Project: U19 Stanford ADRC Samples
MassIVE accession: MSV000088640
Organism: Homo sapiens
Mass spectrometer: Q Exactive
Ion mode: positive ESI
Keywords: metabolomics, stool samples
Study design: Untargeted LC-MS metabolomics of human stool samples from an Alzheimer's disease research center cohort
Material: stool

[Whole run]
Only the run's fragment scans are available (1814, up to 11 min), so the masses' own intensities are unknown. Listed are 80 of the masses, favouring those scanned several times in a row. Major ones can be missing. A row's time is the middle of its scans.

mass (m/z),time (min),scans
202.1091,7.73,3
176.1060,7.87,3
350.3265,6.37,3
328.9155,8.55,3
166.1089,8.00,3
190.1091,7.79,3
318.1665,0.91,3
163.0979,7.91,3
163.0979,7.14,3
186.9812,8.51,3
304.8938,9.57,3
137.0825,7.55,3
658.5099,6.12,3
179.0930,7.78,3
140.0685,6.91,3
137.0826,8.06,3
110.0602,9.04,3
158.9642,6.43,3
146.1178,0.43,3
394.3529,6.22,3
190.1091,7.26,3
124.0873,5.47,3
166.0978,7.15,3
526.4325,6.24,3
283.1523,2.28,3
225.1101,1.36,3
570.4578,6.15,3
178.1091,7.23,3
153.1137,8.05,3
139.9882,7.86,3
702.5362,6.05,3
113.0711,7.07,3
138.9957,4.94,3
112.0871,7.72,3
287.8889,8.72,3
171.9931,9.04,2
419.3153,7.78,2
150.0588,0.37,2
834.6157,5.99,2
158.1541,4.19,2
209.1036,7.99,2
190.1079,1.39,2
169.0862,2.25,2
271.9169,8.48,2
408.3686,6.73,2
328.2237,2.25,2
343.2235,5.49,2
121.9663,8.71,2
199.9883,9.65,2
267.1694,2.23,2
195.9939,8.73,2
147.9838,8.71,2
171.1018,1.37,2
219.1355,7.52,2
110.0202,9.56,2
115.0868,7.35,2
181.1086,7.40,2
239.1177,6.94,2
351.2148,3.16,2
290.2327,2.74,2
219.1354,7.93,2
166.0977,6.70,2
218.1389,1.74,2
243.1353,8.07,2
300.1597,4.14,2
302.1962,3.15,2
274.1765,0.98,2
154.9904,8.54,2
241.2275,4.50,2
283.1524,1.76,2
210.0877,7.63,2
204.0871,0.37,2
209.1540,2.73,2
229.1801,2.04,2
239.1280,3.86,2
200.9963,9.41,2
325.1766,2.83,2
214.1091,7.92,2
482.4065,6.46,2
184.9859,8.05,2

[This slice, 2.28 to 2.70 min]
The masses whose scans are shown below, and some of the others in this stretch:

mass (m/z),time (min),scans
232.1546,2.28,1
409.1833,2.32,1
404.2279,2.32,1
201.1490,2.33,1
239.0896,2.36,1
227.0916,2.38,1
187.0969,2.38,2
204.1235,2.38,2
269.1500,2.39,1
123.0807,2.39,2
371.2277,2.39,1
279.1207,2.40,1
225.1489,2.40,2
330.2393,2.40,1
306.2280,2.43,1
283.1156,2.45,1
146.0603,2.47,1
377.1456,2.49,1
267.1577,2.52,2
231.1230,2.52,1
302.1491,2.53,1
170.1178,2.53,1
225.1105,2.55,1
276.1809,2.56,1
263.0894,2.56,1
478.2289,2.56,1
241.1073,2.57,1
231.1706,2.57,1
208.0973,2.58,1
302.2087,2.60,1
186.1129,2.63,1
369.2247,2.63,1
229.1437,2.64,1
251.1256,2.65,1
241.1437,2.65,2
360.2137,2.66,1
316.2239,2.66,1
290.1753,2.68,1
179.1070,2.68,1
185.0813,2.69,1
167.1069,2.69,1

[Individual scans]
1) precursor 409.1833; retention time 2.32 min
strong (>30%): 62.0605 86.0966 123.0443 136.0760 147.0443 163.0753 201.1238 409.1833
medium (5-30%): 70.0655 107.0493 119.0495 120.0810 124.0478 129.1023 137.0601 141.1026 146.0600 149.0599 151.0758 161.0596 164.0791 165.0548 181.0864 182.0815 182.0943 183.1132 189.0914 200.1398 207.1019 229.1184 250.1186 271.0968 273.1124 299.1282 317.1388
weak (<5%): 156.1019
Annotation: Low-mass fragments fit 151.0758 C9H11O2+, 141.1026 C7H13N2O+, 137.0601 C8H9O2+, 136.0760 C8H10NO+, 129.1023 C6H13N2O+, 123.0443 C7H7O2+, 120.0810 C8H10N+, 107.0493 C7H7O+, 86.0966 C5H12N+, 70.0655 C4H8N+, 62.0605 C2H8NO+. Tentative formulas, best first: C17H25N6O6+, score 0.32. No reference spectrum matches.

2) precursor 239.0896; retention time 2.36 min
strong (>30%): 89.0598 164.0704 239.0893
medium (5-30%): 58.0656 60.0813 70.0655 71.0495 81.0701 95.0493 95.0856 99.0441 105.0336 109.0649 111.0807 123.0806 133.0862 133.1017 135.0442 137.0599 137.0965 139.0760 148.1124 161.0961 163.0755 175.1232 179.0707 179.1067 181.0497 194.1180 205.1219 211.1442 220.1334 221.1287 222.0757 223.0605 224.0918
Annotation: Low-mass fragments fit 139.0760 C8H11O2+, 137.0965 C9H13O+, 133.0862 C6H13O3+, 123.0806 C8H11O+, 111.0807 C7H11O+, 109.0649 C7H9O+, 99.0441 C5H7O2+, 95.0856 C7H11+, 95.0493 C6H7O+, 89.0598 C4H9O2+, 81.0701 C6H9+, 71.0495 C4H7O+, 70.0655 C4H8N+, 60.0813 C3H10N+, 58.0656 C3H8N+. Formula: undetermined. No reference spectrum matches.

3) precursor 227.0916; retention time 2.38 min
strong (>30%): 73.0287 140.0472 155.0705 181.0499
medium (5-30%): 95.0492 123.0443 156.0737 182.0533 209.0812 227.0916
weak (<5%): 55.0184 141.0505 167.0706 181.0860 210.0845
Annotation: [M+H]+ of C11H14O5, probably COc1cc(C(=O)CCO)cc(OC)c1O. Estimated probability 0.73. Likely class: Organooxygen compounds.
Fragment ions: 55.0184: C3H3O+; 73.0287: C3H5O2+; 95.0492: C6H7O+; 123.0443: C7H7O2+; 140.0472: C7H8O3+•; 155.0705: C8H11O3+ loss of C3H4O2; 181.0499: C9H9O4+ loss of C2H6O; 209.0812: C11H13O4+ loss of H2O; 227.0916: precursor
Candidates for C11H14O5 [M+H]+, with the chance of each: 73% COc1cc(C(=O)CCO)cc(OC)c1O; 27% none of these

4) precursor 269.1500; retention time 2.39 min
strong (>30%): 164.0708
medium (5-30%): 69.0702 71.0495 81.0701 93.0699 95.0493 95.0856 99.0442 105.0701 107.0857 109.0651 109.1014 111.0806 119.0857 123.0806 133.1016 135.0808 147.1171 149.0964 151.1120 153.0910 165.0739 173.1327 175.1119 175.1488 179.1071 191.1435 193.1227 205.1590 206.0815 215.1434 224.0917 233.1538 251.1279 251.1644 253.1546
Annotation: Likely formula C13H17NO4 ([M+NH4]+, ion C13H21N2O4+). A better scan would help confirm this. Estimated probability 0.84.
Fragment ions: 69.0702: C5H9+; 71.0495: C4H7O+; 81.0701: C6H9+; 93.0699: C7H9+; 95.0493: C6H7O+; 95.0856: C7H11+; 99.0442: C5H7O2+; 105.0701: C8H9+; 107.0857: C8H11+; 109.0651: C7H9O+; 109.1014: C8H13+; 111.0806: C7H11O+; 119.0857: C9H11+; 123.0806: C8H11O+; 133.1016: C10H13+; 135.0808: C9H11O+; 147.1171: C11H15+; 149.0964: C10H13O+; 151.1120: C10H15O+; 153.0910: C9H13O2+; 164.0708: C9H10NO2+; 175.1119: C12H15O+ loss of CH6N2O3; 179.1071: C11H15O2+ loss of C2H6N2O2; 193.1227: C12H17O2+ loss of CH4N2O2; 206.0815: C11H12NO3+; 224.0917: C11H14NO4+ loss of C2H7N

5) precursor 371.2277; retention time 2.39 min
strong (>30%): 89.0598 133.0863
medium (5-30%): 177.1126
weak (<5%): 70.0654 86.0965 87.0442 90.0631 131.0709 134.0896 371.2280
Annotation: C16H34O9, seen as [M+H]+; assigned to Octaethylene glycol, OCCOCCOCCOCCOCCOCCOCCOCCO. Estimated probability 0.91. Likely class: Organooxygen compounds.
Fragment ions: 89.0598: C4H9O2+; 133.0863: C6H13O3+; 177.1126: C8H17O4+; 371.2280: precursor
Candidates for C16H34O9 [M+H]+, with the chance of each: 91% Octaethylene glycol, OCCOCCOCCOCCOCCOCCOCCOCCO; 9% none of these

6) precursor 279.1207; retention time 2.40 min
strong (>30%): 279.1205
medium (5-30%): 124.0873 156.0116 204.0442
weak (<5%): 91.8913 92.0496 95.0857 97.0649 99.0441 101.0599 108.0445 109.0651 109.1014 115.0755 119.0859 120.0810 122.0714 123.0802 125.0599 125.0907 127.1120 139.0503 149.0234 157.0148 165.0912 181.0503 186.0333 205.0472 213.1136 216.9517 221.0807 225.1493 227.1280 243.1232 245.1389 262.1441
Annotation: Low-mass fragments fit 127.1120 C8H15O+, 125.0599 C7H9O2+, 124.0873 C6H10N3+, 120.0810 C8H10N+, 115.0755 C6H11O2+, 109.1014 C8H13+, 109.0651 C7H9O+, 108.0445 C6H6NO+, 99.0441 C5H7O2+, 97.0649 C6H9O+, 92.0496 C6H6N+. Formula: undetermined. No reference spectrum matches.

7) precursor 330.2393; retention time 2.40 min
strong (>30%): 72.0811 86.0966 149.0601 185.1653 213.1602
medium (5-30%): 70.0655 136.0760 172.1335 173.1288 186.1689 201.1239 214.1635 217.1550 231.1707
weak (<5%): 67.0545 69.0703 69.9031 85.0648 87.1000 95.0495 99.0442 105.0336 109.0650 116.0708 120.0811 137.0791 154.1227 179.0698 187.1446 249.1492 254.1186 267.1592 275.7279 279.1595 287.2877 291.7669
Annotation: Likely formula C16H31N3O4 ([M+H]+, ion C16H32N3O4+). Estimated probability 0.96.
Fragment ions: 70.0655: C4H8N+; 72.0811: C4H10N+; 86.0966: C5H12N+; 109.0650: C7H9O+; 136.0760: C8H10NO+; 149.0601: C9H9O2+; 172.1335: C9H18NO2+; 173.1288: C8H17N2O2+; 185.1653: C10H21N2O+; 201.1239: C9H17N2O3+; 213.1602: C11H21N2O2+; 217.1550: C10H21N2O3+; 231.1707: C11H23N2O3+ loss of C5H9NO
Candidates for C16H31N3O4 [M+H]+, with the chance of each: 11% Leu-Val-Val, CC(C)CC(N)C(=O)NC(C(=O)NC(C(=O)O)C(C)C)C(C)C; 5% Ile-Val-Val, CCC(C)C(N)C(=O)NC(C(=O)NC(C(=O)O)C(C)C)C(C)C; 5% Val-Ile-Val, CCC(C)C(NC(=O)C(N)C(C)C)C(=O)NC(C(=O)O)C(C)C; 3% Val-Leu-Val, CC(C)CC(NC(=O)C(N)C(C)C)C(=O)NC(C(=O)O)C(C)C; 76% none of these

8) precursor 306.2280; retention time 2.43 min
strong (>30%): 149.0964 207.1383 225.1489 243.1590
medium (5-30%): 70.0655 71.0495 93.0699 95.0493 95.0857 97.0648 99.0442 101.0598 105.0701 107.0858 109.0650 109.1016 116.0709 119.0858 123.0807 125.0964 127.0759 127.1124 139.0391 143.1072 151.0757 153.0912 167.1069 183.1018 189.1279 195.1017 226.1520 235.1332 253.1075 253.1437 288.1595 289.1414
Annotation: Likely formula C15H28O5 ([M+NH4]+, ion C15H32NO5+). Estimated probability 0.84.
Fragment ions: 71.0495: C4H7O+; 93.0699: C7H9+; 95.0493: C6H7O+; 95.0857: C7H11+; 97.0648: C6H9O+; 99.0442: C5H7O2+; 101.0598: C5H9O2+; 105.0701: C8H9+; 107.0858: C8H11+; 109.0650: C7H9O+; 109.1016: C8H13+; 119.0858: C9H11+; 123.0807: C8H11O+; 125.0964: C8H13O+; 127.0759: C7H11O2+; 127.1124: C8H15O+; 139.0391: C7H7O3+; 143.1072: C8H15O2+; 149.0964: C10H13O+; 151.0757: C9H11O2+; 153.0912: C9H13O2+; 167.1069: C10H15O2+; 189.1279: C13H17O+; 207.1383: C13H19O2+; 225.1489: C13H21O3+; 243.1590: C13H23O4+

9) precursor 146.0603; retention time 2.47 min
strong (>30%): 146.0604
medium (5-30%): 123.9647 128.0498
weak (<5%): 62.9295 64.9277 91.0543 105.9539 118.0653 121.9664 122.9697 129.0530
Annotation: Best ion formula, uncertain: C9H8NO+.

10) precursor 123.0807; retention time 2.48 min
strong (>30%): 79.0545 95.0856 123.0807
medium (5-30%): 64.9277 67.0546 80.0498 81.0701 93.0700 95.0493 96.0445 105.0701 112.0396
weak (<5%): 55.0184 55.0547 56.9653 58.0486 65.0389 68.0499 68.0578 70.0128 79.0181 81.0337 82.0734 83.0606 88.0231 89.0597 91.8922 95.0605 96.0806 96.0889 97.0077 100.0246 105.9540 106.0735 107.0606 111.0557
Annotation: Likely formula C8H10O ([M+H]+, ion C8H11O+). Estimated probability 0.83.
Fragment ions: 55.0184: C3H3O+ loss of C5H8; 55.0547: C4H7+ loss of C4H4O; 67.0546: C5H7+ loss of C3H4O; 79.0181: C5H3O+ loss of C3H8; 79.0545: C6H7+ loss of C2H4O; 81.0337: C5H5O+ loss of C3H6; 81.0701: C6H9+ loss of C2H2O; 93.0700: C7H9+ loss of CH2O; 95.0493: C6H7O+ loss of C2H4; 95.0856: C7H11+ loss of CO; 105.0701: C8H9+ loss of H2O; 123.0807: precursor

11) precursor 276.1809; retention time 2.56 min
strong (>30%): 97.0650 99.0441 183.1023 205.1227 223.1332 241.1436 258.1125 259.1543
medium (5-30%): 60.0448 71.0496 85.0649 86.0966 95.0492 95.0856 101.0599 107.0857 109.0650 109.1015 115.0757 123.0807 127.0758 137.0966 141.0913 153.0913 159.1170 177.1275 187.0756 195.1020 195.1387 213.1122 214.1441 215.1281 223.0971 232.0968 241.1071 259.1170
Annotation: Best ion formula, uncertain: C13H26NO5+. Estimated probability 0.83.
Fragment ions: 71.0496: C4H7O+; 85.0649: C5H9O+; 95.0492: C6H7O+; 95.0856: C7H11+; 97.0650: C6H9O+; 99.0441: C5H7O2+; 101.0599: C5H9O2+; 107.0857: C8H11+; 109.0650: C7H9O+; 109.1015: C8H13+; 115.0757: C6H11O2+; 123.0807: C8H11O+; 127.0758: C7H11O2+; 137.0966: C9H13O+; 141.0913: C8H13O2+; 159.1170: C12H15+; 177.1275: C12H17O+; 183.1023: C10H15O3+; 195.1020: C11H15O3+; 195.1387: C12H19O2+; 205.1227: C13H17O2+; 213.1122: C11H17O4+; 214.1441: C11H20NO3+ loss of C2H6O2; 215.1281: C11H19O4+ loss of C2H7NO; 223.1332: C13H19O3+ loss of 2 H2O + NH3; 241.1436: C13H21O4+ loss of H2O + NH3; 259.1543: C13H23O5+ loss of NH3

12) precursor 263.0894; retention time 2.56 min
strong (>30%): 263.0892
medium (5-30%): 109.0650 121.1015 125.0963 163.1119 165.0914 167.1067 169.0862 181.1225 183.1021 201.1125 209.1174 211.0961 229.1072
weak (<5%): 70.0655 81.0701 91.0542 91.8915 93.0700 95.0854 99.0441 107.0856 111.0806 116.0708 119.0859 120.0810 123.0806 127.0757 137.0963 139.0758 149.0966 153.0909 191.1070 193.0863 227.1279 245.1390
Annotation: Low-mass fragments fit 165.0914 C10H13O2+, 163.1119 C11H15O+, 149.0966 C10H13O+, 139.0758 C8H11O2+, 137.0963 C9H13O+, 127.0757 C7H11O2+, 125.0963 C8H13O+, 123.0806 C8H11O+, 121.1015 C9H13+, 120.0810 C8H10N+, 119.0859 C9H11+, 116.0708 C5H10NO2+, 111.0806 C7H11O+, 109.0650 C7H9O+, 107.0856 C8H11+, 99.0441 C5H7O2+, 95.0854 C7H11+, 93.0700 C7H9+, 91.0542 C7H7+, 81.0701 C6H9+, 70.0655 C4H8N+. Formula: undetermined. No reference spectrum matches.

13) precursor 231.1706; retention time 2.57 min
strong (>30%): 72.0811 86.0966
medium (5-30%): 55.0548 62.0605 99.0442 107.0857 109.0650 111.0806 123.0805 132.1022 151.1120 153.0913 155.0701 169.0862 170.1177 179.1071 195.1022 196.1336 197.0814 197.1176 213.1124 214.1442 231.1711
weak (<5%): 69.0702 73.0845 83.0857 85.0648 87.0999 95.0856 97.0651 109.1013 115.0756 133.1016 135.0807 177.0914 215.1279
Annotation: Likely formula C11H22N2O3 ([M+H]+, ion C11H23N2O3+). Estimated probability 0.94. Likely class: Carboxylic acids and derivatives.
Fragment ions: 55.0548: C4H7+; 62.0605: C2H8NO+; 72.0811: C4H10N+; 83.0857: C6H11+; 85.0648: C5H9O+; 86.0966: C5H12N+; 97.0651: C6H9O+; 99.0442: C5H7O2+; 107.0857: C8H11+; 109.0650: C7H9O+; 111.0806: C7H11O+; 115.0756: C6H11O2+; 123.0805: C8H11O+; 132.1022: C6H14NO2+ loss of C5H9NO; 133.1016: C10H13+; 135.0807: C9H11O+; 151.1120: C10H15O+; 153.0913: C9H13O2+; 170.1177: C9H16NO2+ loss of C2H7NO; 196.1336: C11H18NO2+ loss of H2O + NH3; 214.1442: C11H20NO3+ loss of NH3; 231.1711: precursor
Candidates for C11H22N2O3 [M+H]+, with the chance of each: 17% Valylleucine, CC(C)CC(NC(=O)C(N)C(C)C)C(=O)O; 11% ValylIsoleucine, CCC(C)C(NC(=O)C(N)C(C)C)C(=O)O; 72% none of these

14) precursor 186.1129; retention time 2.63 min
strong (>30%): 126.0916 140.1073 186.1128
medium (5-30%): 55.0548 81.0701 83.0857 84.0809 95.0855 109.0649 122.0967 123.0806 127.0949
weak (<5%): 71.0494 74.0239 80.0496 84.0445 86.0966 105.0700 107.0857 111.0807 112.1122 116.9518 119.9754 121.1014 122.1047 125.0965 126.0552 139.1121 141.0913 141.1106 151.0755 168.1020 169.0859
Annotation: The ion is C9H16NO3+. A better scan would help confirm this. Estimated probability 0.96.
Fragment ions: 55.0548: C4H7+; 81.0701: C6H9+; 83.0857: C6H11+; 95.0855: C7H11+ loss of C2H5NO3; 109.0649: C7H9O+ loss of C2H7NO2; 123.0806: C8H11O+ loss of CH5NO2; 125.0965: C8H13O+ loss of CH3NO2; 151.0755: C9H11O2+ loss of H2O + NH3; 186.1128: precursor

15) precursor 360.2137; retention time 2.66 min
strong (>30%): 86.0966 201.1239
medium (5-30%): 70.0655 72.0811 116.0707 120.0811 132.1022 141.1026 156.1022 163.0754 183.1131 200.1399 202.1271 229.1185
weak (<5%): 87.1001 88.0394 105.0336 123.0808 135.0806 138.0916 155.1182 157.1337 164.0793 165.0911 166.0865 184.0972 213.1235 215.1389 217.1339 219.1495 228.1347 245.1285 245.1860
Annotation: Likely formula C16H29N3O6 ([M+H]+, ion C16H30N3O6+). Estimated probability 0.96. Likely class: Polypeptides.
Fragment ions: 70.0655: C4H8N+; 72.0811: C4H10N+; 86.0966: C5H12N+; 116.0707: C5H10NO2+; 120.0811: C8H10N+; 132.1022: C6H14NO2+; 141.1026: C7H13N2O+; 156.1022: C8H14NO2+; 157.1337: C8H17N2O+; 163.0754: C10H11O2+; 183.1131: C9H15N2O2+; 200.1399: C9H18N3O2+; 201.1239: C9H17N2O3+; 217.1339: C13H17N2O+; 229.1185: C10H17N2O4+
Candidates for C16H29N3O6 [M+H]+, with the chance of each: 11% Asp-Ile-Ile, CCC(C)C(NC(=O)C(NC(=O)C(N)CC(=O)O)C(C)CC)C(=O)O; 8% Asp-Leu-Ile, CCC(C)C(NC(=O)C(CC(C)C)NC(=O)C(N)CC(=O)O)C(=O)O; 7% Asp-Leu-Leu, CC(C)CC(NC(=O)C(CC(C)C)NC(=O)C(N)CC(=O)O)C(=O)O; 7% Asp-Ile-Leu, CCC(C)C(NC(=O)C(N)CC(=O)O)C(=O)NC(CC(C)C)C(=O)O; 67% none of these

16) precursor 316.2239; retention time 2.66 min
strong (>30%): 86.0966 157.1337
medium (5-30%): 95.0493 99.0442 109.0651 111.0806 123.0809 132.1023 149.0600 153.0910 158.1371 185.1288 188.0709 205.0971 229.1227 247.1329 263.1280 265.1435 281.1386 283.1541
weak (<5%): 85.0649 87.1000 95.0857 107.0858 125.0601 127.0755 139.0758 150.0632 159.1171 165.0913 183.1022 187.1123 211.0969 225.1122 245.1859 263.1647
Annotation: Best ion formula, uncertain: C15H30N3O4+. A better scan would help confirm this. Estimated probability 0.73.
Fragment ions: 86.0966: C5H12N+; 95.0493: C6H7O+; 99.0442: C5H7O2+; 107.0858: C8H11+; 109.0651: C7H9O+; 111.0806: C7H11O+; 123.0809: C8H11O+; 125.0601: C7H9O2+; 127.0755: C7H11O2+; 132.1023: C6H14NO2+; 149.0600: C9H9O2+; 153.0910: C9H13O2+; 157.1337: C8H17N2O+; 165.0913: C10H13O2+; 185.1288: C9H17N2O2+; 187.1123: C13H15O+

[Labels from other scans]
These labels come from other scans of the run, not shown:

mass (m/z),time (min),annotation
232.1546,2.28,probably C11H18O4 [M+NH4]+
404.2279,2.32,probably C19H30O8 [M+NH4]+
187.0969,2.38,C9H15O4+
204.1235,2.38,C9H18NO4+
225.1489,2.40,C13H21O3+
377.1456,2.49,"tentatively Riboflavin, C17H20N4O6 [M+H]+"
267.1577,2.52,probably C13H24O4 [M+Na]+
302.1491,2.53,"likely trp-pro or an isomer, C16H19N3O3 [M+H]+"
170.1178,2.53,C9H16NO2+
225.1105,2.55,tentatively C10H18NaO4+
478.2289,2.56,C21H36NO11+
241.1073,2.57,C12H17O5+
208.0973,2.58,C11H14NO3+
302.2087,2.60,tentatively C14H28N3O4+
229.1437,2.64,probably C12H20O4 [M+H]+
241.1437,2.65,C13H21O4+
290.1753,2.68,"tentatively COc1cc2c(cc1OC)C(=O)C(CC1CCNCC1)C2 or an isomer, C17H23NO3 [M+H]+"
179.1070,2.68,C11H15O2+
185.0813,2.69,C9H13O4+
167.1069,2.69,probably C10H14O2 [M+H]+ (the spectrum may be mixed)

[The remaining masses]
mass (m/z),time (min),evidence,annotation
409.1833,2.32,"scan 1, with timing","probably [M+K]+ of the molecule that gives 371.2277 (Octaethylene glycol), usually a lab contaminant"
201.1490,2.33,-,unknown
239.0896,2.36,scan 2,unknown
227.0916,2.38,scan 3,"likely COc1cc(C(=O)CCO)cc(OC)c1O, C11H14O5 [M+H]+"
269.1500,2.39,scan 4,probably C13H17NO4 [M+NH4]+
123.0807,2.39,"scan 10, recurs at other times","probably C8H10O [M+H]+ (perhaps background, or a peak's tail)"
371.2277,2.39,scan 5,"Octaethylene glycol, C16H34O9 [M+H]+, usually a lab contaminant"
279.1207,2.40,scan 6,unknown
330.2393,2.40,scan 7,probably C16H31N3O4 [M+H]+
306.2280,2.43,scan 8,probably C15H28O5 [M+NH4]+
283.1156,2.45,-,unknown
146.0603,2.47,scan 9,tentatively C9H8NO+
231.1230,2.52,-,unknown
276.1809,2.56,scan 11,tentatively C13H26NO5+
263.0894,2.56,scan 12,unknown
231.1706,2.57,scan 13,probably C11H22N2O3 [M+H]+
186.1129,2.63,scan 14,probably C9H16NO3+
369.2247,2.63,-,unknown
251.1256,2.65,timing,probably [M+Na]+ of the molecule that gives 229.1437 (C12H20O4)
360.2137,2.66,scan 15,probably C16H29N3O6 [M+H]+
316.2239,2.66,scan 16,tentatively C15H30N3O4+

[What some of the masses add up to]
- At 2.39 min, 2 masses probably come from one molecule, Octaethylene glycol (C16H34O9), usually a lab contaminant: 371.2277 [M+H]+ and 409.1833 [M+K]+.
- At 2.64 min, 2 masses probably come from one molecule, C12H20O4: 229.1437 [M+H]+ and 251.1256 [M+Na]+.